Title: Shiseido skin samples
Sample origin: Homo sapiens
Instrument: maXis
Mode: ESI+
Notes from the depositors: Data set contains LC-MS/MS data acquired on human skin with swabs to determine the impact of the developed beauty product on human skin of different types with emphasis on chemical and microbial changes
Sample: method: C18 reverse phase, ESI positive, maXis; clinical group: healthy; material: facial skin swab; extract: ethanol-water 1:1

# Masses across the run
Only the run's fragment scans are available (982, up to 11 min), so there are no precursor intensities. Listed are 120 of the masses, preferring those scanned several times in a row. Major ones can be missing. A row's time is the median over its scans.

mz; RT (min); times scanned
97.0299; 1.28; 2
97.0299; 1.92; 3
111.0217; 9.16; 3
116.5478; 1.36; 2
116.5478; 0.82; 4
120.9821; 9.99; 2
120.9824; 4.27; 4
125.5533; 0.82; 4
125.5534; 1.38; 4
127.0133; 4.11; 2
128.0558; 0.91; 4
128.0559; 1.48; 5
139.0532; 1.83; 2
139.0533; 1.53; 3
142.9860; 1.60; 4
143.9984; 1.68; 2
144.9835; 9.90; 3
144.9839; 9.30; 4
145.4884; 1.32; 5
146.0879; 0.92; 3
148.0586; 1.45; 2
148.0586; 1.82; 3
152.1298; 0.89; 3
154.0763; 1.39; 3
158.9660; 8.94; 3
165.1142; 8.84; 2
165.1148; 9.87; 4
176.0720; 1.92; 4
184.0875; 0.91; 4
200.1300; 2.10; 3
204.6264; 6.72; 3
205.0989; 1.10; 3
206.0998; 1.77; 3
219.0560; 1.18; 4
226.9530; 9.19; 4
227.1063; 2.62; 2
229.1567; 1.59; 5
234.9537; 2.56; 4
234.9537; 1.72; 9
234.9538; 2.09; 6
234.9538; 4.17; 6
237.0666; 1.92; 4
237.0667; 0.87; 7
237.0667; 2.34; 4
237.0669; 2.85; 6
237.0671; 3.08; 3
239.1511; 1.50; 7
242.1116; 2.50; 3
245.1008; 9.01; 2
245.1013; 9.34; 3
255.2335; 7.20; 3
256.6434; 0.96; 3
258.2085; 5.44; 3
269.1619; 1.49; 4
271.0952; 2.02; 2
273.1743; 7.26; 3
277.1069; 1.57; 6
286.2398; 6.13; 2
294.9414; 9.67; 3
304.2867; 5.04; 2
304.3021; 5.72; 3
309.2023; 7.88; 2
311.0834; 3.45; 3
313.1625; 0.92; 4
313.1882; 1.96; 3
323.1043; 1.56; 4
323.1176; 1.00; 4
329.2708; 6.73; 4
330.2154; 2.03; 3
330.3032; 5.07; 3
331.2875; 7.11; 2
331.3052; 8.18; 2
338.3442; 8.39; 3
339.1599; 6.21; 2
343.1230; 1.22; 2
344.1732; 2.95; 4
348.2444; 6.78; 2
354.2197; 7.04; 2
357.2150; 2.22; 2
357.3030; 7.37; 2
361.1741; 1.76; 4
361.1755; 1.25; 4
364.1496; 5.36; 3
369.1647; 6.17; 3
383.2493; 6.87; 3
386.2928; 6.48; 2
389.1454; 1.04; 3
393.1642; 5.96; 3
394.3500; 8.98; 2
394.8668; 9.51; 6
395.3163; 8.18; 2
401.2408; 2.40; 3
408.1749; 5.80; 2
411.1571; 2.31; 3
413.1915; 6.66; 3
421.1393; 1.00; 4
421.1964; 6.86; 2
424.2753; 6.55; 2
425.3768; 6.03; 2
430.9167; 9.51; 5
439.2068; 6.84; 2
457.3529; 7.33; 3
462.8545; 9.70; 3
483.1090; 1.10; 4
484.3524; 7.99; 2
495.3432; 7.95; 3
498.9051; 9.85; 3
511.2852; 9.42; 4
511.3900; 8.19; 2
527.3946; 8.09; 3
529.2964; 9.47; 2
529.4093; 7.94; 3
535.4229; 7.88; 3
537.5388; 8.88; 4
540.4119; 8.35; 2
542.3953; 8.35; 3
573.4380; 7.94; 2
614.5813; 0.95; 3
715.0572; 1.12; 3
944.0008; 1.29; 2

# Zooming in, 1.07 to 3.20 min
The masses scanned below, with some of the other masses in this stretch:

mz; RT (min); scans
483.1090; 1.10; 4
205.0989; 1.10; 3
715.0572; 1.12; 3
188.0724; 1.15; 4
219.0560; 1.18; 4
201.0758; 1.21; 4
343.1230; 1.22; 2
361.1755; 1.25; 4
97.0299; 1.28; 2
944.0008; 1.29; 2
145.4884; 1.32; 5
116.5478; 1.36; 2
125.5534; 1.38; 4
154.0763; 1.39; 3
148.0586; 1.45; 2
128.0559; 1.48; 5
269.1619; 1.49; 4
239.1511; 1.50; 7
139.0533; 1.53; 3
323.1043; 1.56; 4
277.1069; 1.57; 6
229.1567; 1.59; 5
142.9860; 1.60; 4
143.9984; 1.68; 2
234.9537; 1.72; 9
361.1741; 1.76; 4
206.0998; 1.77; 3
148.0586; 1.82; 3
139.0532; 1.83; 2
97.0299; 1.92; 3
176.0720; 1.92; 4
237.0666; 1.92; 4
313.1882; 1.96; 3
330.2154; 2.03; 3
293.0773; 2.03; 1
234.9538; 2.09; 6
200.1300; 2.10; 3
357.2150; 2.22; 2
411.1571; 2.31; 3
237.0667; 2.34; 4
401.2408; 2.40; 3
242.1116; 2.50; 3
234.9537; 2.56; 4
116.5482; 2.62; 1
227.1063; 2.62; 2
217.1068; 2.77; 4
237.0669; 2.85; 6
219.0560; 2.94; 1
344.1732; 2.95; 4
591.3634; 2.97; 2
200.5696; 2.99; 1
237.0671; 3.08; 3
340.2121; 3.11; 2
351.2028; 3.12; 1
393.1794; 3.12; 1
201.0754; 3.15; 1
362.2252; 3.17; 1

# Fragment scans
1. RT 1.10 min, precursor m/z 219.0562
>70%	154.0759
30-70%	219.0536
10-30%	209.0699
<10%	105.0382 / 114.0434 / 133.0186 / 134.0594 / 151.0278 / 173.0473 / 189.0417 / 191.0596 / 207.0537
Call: Likely calcium adduct ion: CaC7H15O5+. A better scan would help confirm this. Confidence 0.87.

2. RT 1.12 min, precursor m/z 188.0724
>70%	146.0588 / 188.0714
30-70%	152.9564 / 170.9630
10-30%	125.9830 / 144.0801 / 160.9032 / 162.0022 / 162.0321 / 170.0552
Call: The ion is C11H10NO2+. A better scan would help confirm this.

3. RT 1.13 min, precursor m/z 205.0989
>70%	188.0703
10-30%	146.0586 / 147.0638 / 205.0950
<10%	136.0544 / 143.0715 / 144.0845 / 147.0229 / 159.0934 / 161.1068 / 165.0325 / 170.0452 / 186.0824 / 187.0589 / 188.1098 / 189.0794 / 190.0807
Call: Likely Tryptophan, NC(Cc1c[nH]c2ccccc12)C(=O)O (C11H12N2O2, [M+H]+). Confidence 0.81.
Ranked candidates for C11H12N2O2 [M+H]+:
  Tryptophan, NC(Cc1c[nH]c2ccccc12)C(=O)O (0.81)
  other (0.19)
Fragment ions:
  m/z 146.0586 C9H8NO+ (C2H5NO lost)
  m/z 159.0934 C10H11N2+ tryptophan immonium
  m/z 188.0703 C11H10NO2+ (NH3 lost)
  m/z 205.0950 C11H13N2O2+ (precursor)

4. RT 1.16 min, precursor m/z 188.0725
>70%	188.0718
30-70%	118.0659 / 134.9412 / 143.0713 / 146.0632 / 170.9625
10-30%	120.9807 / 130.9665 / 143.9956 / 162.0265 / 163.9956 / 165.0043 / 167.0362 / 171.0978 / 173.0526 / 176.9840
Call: Comes out with scan 3, and the two masses fit one molecule, C11H12N2O2, as [M+H]+ there and [M+H-NH3]+ here. The ion is then C11H10NO2+.

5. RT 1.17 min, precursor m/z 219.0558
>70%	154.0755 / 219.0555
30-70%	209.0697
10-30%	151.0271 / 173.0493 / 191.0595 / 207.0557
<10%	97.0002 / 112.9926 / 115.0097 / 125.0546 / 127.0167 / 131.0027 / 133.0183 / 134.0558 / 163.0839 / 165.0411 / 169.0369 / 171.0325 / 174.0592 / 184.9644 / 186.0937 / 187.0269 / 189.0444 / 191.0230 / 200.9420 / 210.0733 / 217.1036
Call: Likely calcium adduct ion: CaC7H15O5+. A better scan would help confirm this. Confidence 0.83.

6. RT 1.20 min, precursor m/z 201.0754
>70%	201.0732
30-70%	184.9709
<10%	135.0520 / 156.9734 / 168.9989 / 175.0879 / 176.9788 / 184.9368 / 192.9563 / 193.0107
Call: Reads as inorganic or metal-containing ion. A better scan would help confirm this. Confidence 0.76.

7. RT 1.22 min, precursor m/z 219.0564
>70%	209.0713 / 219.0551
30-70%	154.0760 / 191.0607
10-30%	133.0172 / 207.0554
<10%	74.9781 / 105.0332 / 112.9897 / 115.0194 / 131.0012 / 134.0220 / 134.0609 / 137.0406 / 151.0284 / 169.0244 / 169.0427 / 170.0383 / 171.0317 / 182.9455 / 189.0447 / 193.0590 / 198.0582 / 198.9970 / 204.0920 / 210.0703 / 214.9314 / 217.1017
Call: Reads as metal adduct ion. Confidence 0.59.

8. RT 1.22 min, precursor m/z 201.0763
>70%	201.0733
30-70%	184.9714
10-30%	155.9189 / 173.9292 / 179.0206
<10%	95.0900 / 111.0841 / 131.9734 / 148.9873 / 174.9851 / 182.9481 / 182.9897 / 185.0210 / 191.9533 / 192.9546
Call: Reads as inorganic or metal-containing ion. A better scan would help confirm this. Confidence 0.78.

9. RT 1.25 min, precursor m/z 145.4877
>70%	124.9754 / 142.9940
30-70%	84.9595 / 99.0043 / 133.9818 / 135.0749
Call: Reads as inorganic or metal-containing ion. A better scan would help confirm this. Confidence 0.53.

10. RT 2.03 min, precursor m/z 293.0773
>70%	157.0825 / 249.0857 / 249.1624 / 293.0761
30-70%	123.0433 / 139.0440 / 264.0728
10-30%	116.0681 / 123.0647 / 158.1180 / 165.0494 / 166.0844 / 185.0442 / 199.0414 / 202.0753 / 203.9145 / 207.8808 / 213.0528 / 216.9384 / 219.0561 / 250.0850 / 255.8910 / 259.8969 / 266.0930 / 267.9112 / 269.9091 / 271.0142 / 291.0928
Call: Ion formula probably C11H14N2NaO6+. Another ion of the same compound would help confirm this.

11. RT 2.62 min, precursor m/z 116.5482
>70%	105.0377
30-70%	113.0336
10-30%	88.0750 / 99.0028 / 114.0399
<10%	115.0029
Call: Unassigned.

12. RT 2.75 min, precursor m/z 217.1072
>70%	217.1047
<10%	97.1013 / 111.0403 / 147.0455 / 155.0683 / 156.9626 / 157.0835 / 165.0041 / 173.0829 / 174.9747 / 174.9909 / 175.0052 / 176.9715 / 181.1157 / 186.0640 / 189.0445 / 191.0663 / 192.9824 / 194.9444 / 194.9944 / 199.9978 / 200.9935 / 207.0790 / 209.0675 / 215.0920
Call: Ion formula probably C10H17O5+. The call may need more than this one scan.

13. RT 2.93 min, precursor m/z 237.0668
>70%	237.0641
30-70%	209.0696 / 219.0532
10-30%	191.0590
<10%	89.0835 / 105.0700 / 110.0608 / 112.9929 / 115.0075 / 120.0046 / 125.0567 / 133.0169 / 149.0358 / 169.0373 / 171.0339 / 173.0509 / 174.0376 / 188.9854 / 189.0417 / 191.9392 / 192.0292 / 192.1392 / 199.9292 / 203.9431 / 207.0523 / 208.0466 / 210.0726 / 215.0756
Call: The ion is C14H9N2O2+. A better scan would help confirm this. Confidence 0.96.
Fragment ions:
  m/z 149.0358 C7H5N2O2+ (C7H4 lost)
  m/z 191.0590 C13H7N2+ (CH2O2 lost)
  m/z 209.0696 C13H9N2O+ (CO lost)
  m/z 237.0641 C14H9N2O2+ (precursor)

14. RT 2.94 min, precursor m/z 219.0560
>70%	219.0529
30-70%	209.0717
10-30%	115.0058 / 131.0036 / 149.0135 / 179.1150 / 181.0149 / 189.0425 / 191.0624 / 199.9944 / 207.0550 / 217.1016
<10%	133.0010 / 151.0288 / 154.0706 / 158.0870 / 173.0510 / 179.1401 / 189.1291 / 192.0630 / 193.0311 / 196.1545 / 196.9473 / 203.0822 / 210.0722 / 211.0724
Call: Ion formula probably C14H7N2O+. Another ion of the same compound would help confirm this.

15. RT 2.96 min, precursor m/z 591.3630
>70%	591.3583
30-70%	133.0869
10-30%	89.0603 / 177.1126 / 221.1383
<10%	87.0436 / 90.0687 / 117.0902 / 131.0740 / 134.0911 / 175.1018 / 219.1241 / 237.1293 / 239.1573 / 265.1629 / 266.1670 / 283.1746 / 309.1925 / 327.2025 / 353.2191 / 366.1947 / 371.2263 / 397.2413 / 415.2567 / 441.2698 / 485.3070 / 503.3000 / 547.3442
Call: Likely HO-PEG13-OH, OCCOCCOCCOCCOCCOCCOCCOCCOCCOCCOCCOCCOCCO (C26H54O14, [M+H]+). Confidence 0.90.
Ranked candidates for C26H54O14 [M+H]+:
  HO-PEG13-OH, OCCOCCOCCOCCOCCOCCOCCOCCOCCOCCOCCOCCOCCO (0.90)
  other (0.10)
Fragment ions:
  m/z 87.0436 C4H7O2+
  m/z 89.0603 C4H9O2+ from *CCOCCO
  m/z 117.0902 C6H13O2+
  m/z 133.0869 C6H13O3+ from *CCOCCOCCO
  m/z 177.1126 C8H17O4+ from *CCOCCOCCOCCO
  m/z 219.1241 C10H19O5+
  m/z 221.1383 C10H21O5+ from *CCOCCOCCOCCOCCO
  m/z 237.1293 C17H17O+
  m/z 265.1629 C12H25O6+ from *CCOCCOCCOCCOCCOCCO
  m/z 283.1746 C12H27O7+ from *OCCOCCOCCOCCOCCOCCO
  m/z 309.1925 C14H29O7+ from *CCOCCOCCOCCOCCOCCOCCO
  m/z 327.2025 C14H31O8+ from *OCCOCCOCCOCCOCCOCCOCCO
  m/z 353.2191 C16H33O8+ from *CCOCCOCCOCCOCCOCCOCCOCCO
  m/z 371.2263 C16H35O9+ from *OCCOCCOCCOCCOCCOCCOCCOCCO
  m/z 397.2413 C18H37O9+ from *CCOCCOCCOCCOCCOCCOCCOCCOCCO
  m/z 415.2567 C18H39O10+ from *OCCOCCOCCOCCOCCOCCOCCOCCOCCO
  m/z 441.2698 C20H41O10+ from *CCOCCOCCOCCOCCOCCOCCOCCOCCOCCO
  m/z 591.3583 C26H55O14+ (precursor)

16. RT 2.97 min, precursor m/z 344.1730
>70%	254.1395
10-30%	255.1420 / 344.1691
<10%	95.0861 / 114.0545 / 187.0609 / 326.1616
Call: Ranked ion formulas (unconfirmed): C16H26NO7+, score 0.80. Under C16H26NO7+: peaks explained: 326.1616 C16H24NO6+, 254.1395 C13H20NO4+, 95.0861 C7H11+.

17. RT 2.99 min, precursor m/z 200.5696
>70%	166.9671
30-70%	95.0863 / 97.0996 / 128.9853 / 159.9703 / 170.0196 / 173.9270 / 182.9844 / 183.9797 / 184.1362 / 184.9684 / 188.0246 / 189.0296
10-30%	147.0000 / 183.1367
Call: Unassigned.

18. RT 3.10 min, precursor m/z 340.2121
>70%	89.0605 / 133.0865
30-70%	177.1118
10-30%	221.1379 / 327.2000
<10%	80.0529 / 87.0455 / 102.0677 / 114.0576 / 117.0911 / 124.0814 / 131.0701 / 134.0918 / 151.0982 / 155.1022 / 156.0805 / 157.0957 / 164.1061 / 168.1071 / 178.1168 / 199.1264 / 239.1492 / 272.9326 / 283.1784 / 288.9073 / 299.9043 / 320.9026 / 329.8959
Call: Ranked ion formulas (unconfirmed): C18H30NO5+, score 0.65. Under C18H30NO5+: assigned product ions: 164.1061 C10H14NO+, 151.0982 C6H15O4+, 87.0455 C4H7O2+.

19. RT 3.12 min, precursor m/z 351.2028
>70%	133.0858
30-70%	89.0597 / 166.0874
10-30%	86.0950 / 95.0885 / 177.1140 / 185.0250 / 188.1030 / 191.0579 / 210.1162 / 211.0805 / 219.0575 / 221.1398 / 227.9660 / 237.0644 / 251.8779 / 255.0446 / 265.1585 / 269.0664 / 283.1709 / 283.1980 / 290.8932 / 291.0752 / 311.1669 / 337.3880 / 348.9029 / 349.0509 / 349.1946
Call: By mass alone: 89.0597 C4H9O2+, 86.0950 C5H12N+. Possible markers: 89.0597 (polyethylene glycol unit).

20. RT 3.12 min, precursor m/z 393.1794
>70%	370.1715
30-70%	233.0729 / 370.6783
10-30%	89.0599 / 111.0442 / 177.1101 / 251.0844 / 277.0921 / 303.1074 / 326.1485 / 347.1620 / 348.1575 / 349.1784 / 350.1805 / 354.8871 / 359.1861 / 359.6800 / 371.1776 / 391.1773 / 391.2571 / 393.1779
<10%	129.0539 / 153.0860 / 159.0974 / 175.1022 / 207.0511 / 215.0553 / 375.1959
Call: Neutral losses: CH3NO to 348.1575. By mass alone: 89.0599 C4H9O2+. Possible markers: 89.0599 (polyethylene glycol unit).

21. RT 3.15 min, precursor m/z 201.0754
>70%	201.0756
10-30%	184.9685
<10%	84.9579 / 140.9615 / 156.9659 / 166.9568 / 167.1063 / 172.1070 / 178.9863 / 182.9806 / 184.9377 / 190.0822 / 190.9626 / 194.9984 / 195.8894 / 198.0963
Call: Reads as inorganic or metal-containing ion. A better scan would help confirm this. Confidence 0.78.

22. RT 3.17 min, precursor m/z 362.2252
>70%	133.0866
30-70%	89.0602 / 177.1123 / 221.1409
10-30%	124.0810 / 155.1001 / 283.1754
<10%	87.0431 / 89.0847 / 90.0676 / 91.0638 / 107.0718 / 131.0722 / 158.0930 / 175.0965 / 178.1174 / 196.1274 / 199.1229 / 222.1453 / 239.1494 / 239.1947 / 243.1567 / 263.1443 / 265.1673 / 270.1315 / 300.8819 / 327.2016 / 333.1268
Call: By mass alone: 89.0602 C4H9O2+, 87.0431 C4H7O2+. Possible markers: 89.0602 (polyethylene glycol unit).

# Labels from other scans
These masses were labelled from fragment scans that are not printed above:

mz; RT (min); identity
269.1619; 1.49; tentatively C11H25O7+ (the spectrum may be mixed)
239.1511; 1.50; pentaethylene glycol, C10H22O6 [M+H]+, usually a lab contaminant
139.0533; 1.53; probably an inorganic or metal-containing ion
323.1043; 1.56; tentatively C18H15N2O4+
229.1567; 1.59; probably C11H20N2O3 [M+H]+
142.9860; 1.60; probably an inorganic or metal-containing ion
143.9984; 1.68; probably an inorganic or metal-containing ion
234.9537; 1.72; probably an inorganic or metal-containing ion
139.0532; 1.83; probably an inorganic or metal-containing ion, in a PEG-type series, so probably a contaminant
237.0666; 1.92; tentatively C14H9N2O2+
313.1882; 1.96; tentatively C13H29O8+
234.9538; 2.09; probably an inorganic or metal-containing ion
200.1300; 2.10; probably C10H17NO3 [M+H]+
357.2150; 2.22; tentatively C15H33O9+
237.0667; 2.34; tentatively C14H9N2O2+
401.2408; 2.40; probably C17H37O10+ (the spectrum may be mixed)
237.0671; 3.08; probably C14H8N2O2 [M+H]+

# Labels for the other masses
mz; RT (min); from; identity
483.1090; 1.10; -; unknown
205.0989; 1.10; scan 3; likely Tryptophan, C11H12N2O2 [M+H]+
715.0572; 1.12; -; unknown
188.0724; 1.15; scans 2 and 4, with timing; probably [M+H-NH3]+ of the molecule that gives 205.0989 (likely Tryptophan)
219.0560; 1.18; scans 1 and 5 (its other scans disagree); probably a calcium adduct ion
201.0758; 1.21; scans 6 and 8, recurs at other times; probably an inorganic or metal-containing ion (perhaps background, or a peak's tail)
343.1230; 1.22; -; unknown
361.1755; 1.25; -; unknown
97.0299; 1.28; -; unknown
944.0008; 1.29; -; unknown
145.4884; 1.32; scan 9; probably an inorganic or metal-containing ion
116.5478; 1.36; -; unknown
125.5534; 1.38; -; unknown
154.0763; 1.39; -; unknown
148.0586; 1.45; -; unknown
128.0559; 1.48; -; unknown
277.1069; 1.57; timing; probably [M+K]+ of the molecule that gives 239.1511 (pentaethylene glycol), usually a lab contaminant
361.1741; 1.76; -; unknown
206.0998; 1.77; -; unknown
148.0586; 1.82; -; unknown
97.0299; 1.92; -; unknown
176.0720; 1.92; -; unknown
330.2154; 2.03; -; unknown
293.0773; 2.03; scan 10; tentatively C11H14N2NaO6+
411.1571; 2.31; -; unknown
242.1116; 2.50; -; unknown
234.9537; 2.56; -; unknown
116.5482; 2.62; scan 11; unknown
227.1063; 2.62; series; probably a PEG-type polymer or detergent, one of a series 44.026 Da apart in neutral mass
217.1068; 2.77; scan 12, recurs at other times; tentatively C10H17O5+ (perhaps background, or a peak's tail)
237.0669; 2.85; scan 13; probably C14H9N2O2+
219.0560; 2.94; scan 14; tentatively C14H7N2O+
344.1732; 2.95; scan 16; unknown
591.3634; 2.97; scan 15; likely HO-PEG13-OH, C26H54O14 [M+H]+, usually a lab contaminant
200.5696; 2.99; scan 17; unknown
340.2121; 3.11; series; probably a PEG-type polymer or detergent, one of a series 44.026 Da apart in neutral mass
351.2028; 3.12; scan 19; unknown
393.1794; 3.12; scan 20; unknown
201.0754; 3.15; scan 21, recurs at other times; probably an inorganic or metal-containing ion (perhaps background, or a peak's tail)
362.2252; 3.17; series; probably a PEG-type polymer or detergent, one of a series 44.026 Da apart in neutral mass

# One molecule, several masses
- At 1.10 min, 2 masses probably come from one molecule, likely Tryptophan (C11H12N2O2): 205.0989 [M+H]+ and 188.0724 [M+H-NH3]+.
- At 1.50 min, 2 masses probably come from one molecule, pentaethylene glycol (C10H22O6), usually a lab contaminant: 239.1511 [M+H]+ and 277.1069 [M+K]+.